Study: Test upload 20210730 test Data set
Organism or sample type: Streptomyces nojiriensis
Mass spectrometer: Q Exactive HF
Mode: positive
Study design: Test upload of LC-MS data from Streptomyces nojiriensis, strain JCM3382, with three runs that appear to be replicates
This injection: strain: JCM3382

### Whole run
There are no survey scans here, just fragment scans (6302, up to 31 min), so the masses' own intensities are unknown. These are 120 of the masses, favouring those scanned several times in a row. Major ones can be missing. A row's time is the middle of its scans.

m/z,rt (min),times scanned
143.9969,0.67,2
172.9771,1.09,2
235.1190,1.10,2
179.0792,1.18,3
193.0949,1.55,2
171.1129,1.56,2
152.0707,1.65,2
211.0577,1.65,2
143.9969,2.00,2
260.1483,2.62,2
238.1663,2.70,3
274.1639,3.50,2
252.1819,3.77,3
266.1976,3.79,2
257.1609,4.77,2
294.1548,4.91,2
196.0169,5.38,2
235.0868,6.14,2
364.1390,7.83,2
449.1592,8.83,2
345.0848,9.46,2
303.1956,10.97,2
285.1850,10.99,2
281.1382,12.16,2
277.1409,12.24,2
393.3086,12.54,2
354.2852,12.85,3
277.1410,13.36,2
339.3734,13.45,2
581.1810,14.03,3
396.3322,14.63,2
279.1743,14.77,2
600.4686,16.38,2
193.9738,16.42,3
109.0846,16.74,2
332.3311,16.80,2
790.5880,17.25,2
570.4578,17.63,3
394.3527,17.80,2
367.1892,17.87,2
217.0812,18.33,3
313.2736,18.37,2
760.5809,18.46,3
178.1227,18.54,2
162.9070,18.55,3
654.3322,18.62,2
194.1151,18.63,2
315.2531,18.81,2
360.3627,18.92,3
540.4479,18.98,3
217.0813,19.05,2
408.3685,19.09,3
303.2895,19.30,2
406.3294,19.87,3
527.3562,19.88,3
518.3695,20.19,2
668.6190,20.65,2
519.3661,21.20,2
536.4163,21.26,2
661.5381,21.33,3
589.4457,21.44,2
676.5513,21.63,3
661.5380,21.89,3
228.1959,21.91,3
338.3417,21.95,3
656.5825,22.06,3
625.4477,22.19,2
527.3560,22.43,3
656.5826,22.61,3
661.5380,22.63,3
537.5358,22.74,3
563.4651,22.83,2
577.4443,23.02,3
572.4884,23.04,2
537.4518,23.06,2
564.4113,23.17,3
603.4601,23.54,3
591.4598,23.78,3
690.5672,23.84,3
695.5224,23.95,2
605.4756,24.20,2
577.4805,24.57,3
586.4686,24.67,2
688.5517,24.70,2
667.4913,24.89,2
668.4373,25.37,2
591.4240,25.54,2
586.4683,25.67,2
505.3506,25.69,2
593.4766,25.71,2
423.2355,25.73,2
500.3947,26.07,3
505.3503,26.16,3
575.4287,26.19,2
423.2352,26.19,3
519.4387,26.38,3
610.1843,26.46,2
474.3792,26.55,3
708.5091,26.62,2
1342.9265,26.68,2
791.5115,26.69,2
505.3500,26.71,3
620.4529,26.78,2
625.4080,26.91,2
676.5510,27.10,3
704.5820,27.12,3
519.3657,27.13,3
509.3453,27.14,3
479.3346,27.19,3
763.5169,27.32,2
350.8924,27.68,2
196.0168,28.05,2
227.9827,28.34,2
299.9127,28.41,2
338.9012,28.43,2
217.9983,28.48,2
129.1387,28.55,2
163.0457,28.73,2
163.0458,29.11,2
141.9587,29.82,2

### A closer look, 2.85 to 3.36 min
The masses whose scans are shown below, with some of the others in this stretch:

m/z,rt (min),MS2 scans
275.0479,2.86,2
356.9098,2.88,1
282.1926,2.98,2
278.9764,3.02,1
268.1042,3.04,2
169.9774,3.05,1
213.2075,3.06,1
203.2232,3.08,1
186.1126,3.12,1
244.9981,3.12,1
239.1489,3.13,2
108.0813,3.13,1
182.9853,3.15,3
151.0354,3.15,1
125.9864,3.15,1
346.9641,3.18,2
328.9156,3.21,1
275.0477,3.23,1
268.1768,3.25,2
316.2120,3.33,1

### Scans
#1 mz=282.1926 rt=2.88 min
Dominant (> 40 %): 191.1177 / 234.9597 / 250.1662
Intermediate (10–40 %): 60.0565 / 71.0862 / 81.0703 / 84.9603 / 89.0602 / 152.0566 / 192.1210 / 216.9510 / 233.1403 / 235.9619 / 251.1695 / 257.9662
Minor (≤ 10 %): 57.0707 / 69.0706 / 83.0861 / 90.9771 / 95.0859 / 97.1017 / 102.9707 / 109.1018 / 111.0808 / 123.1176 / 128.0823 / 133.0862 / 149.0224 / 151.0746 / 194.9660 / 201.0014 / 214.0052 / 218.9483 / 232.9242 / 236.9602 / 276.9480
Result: Precursor loses CH4O to 250.1662. Fragments with one fitting formula: 133.0862 C6H13O3+, 128.0823 C5H10N3O+, 97.1017 C7H13+, 89.0602 C4H9O2+, 81.0703 C6H9+. Commonly read as 89.0602 (polyethylene glycol unit), though other structures fit. No confident formula. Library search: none.

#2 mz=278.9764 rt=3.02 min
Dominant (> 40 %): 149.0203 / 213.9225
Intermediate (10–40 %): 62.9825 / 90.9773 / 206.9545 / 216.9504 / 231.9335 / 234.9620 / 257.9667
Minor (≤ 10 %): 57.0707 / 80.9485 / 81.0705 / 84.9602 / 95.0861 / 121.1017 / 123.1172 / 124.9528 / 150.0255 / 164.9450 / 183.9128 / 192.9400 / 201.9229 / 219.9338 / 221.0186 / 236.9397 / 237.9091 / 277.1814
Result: Reads as inorganic or metal-containing ion. Estimated probability 0.80.

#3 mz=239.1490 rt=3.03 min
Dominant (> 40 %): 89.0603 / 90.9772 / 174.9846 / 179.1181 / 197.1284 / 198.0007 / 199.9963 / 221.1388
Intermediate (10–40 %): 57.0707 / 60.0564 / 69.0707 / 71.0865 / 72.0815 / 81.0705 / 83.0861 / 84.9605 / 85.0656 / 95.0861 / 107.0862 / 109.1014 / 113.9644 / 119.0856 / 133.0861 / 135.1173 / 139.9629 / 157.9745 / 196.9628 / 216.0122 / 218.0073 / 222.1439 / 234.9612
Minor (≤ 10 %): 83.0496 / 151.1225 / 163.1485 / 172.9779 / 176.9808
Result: Precursor loses H2O to 221.1388. Peaks explained: 221.1388 C10H21O5+, 133.0861 C6H13O3+, 95.0861 C7H11+, 89.0603 C4H9O2+. Tentative composition C10H23O6+. Some main peaks are unassigned, so the spectrum may be mixed.

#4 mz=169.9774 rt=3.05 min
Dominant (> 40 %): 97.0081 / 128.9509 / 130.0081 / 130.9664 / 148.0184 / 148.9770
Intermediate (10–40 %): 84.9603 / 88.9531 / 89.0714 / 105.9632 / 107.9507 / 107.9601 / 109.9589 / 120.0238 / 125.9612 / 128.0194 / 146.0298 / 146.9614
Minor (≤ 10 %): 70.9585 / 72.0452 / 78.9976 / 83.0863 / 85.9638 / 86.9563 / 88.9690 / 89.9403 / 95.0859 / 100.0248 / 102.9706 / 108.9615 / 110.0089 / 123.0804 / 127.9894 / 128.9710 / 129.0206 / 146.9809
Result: Probably not a sample metabolite as such: iron adduct ion, FeC4H6N2O2+. Estimated probability 0.97.

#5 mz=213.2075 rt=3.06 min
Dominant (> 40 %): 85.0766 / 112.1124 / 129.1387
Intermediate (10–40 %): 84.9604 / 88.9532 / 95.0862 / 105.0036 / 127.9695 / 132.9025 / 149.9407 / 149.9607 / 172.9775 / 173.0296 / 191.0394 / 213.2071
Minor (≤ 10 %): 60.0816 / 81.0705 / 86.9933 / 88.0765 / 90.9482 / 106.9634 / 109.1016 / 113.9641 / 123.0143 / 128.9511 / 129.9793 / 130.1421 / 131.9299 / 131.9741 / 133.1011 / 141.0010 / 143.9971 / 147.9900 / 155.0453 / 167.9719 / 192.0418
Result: Fragments: 129.1387 C7H17N2+, 112.1124 C7H14N+, 95.0862 C7H11+, 85.0766 C4H9N2+, 81.0705 C6H9+, 60.0816 C3H10N+. Tentative composition C11H25N4+. Estimated probability 0.79.

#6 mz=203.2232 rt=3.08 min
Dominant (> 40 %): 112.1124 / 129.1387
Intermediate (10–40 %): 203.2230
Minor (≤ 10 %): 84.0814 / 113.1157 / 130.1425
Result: Peaks explained: 129.1387 C7H17N2+, 84.0814 C5H10N+. [M+H]+ of Spermine (C10H26N4); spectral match. C(N)CCNCCCCNCCCN

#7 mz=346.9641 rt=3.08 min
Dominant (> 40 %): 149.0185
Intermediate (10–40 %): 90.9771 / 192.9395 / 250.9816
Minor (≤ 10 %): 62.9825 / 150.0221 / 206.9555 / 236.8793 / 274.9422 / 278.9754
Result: Reads as inorganic or metal-containing ion. Estimated probability 0.80.

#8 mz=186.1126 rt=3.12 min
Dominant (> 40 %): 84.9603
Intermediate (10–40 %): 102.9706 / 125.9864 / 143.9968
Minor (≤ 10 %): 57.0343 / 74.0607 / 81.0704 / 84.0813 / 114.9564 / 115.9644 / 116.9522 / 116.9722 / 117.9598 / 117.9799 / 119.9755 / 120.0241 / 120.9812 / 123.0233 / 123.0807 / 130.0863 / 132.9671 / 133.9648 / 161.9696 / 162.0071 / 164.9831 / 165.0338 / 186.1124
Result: Fragment formulas: 123.0807 C8H11O+, 74.0607 C3H8NO+. Tentative composition C9H16NO3+. Some main peaks are unassigned, so the spectrum may be mixed.

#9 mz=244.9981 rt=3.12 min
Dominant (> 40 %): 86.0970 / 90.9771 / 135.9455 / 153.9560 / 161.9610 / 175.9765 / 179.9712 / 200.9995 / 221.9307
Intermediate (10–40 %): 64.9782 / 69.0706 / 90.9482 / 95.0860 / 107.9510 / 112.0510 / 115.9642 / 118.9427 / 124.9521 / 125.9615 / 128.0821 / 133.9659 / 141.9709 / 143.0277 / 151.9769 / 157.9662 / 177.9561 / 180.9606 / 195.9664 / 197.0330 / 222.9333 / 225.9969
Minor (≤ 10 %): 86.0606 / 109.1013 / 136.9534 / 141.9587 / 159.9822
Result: Reads as inorganic or metal-containing ion. Estimated probability 0.80.

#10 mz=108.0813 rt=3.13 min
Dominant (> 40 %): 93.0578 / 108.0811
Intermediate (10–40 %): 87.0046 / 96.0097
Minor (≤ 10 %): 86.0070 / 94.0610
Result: Likely N-Methylaniline, CNc1ccccc1 or a close isomer (C7H9N, [M+H]+). Estimated probability 0.83.
Chance of each structure for C7H9N [M+H]+: N-Methylaniline, CNc1ccccc1: 0.23; other: 0.77

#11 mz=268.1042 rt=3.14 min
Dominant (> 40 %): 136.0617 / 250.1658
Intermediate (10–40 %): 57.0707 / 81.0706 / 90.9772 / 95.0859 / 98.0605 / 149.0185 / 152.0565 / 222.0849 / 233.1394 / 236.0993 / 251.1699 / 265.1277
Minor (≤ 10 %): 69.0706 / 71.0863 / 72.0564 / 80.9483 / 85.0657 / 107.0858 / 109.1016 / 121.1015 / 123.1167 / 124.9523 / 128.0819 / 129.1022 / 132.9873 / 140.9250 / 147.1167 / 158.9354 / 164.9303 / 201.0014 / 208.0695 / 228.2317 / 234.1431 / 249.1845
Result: Precursor loses C5H8O4 to 136.0617. Assigned ions: 152.0565 C5H6N5O+, 95.0859 C7H11+. Tentative composition C10H14N5O4+. Estimated probability 0.58.
Chance of each structure for C10H13N5O4 [M+H]+: 2-(hydroxymethyl)-5-(2-imino-1H-purin-9-yl)oxolane-3,4-diol, N=c1nc2c(c[nH]1)ncn2C1OC(CO)C(O)C1O: 0.12; Nc1nncc2c1ncn2C1OC(CO)C(O)C1O: 0.03; other: 0.85

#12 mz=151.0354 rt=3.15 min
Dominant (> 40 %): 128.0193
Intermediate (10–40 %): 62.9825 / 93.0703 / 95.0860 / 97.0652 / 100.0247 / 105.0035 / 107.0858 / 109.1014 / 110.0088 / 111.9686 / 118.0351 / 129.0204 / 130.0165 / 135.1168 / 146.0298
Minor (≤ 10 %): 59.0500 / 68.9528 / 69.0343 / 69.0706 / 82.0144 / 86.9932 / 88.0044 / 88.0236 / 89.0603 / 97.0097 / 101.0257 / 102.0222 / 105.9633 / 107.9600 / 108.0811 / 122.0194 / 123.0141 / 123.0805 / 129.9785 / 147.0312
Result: No confident formula. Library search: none.

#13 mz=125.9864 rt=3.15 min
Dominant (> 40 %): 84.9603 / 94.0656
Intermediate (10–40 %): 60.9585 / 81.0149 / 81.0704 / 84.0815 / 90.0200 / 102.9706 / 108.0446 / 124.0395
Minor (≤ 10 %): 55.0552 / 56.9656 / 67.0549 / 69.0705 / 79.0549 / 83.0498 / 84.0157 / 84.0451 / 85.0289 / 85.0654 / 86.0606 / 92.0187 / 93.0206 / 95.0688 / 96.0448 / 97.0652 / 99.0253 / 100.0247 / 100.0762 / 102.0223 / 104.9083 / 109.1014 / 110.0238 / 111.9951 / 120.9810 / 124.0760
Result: No confident formula. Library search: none.

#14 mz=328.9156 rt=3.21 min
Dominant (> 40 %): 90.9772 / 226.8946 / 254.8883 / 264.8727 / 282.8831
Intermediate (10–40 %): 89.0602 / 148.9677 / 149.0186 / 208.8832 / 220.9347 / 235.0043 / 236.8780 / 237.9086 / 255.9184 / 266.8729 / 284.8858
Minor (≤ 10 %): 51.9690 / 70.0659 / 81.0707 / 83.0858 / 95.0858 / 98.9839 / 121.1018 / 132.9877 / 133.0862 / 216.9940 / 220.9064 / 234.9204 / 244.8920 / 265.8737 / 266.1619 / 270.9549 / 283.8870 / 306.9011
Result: Reads as inorganic or metal-containing ion. Estimated probability 0.80.

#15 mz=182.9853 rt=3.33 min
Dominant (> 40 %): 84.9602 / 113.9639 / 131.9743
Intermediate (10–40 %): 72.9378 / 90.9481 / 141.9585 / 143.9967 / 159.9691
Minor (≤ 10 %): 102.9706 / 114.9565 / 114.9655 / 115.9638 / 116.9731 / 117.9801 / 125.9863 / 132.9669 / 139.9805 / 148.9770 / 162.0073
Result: Reads as inorganic or metal-containing ion. Estimated probability 0.80.

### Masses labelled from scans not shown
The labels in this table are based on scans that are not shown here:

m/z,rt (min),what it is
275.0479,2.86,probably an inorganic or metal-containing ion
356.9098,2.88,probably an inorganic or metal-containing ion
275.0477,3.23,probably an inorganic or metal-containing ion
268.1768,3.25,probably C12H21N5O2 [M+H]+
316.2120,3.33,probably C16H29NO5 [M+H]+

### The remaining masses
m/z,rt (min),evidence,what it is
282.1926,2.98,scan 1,not assigned
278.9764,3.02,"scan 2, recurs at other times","probably an inorganic or metal-containing ion (perhaps background, or a peak's tail)"
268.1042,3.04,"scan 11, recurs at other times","tentatively C10H14N5O4+ (perhaps background, or a peak's tail)"
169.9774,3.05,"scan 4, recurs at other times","probably an iron adduct ion (perhaps background, or a peak's tail)"
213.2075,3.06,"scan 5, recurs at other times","tentatively C11H25N4+ (perhaps background, or a peak's tail)"
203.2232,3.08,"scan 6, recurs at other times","putatively Spermine, C10H26N4 [M+H]+ (perhaps background, or a peak's tail)"
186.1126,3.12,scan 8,tentatively C9H16NO3+ (the spectrum may be mixed)
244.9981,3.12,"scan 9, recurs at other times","probably an inorganic or metal-containing ion (perhaps background, or a peak's tail)"
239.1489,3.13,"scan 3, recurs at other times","tentatively C10H23O6+ (the spectrum may be mixed) (perhaps background, or a peak's tail)"
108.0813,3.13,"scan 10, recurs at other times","likely N-Methylaniline or an isomer, C7H9N [M+H]+ (perhaps background, or a peak's tail)"
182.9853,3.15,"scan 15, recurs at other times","probably an inorganic or metal-containing ion (perhaps background, or a peak's tail)"
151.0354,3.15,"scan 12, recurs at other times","not assigned (perhaps background, or a peak's tail)"
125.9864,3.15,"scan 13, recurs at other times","not assigned (perhaps background, or a peak's tail)"
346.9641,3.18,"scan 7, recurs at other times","probably an inorganic or metal-containing ion (perhaps background, or a peak's tail)"
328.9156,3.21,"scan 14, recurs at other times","probably an inorganic or metal-containing ion (perhaps background, or a peak's tail)"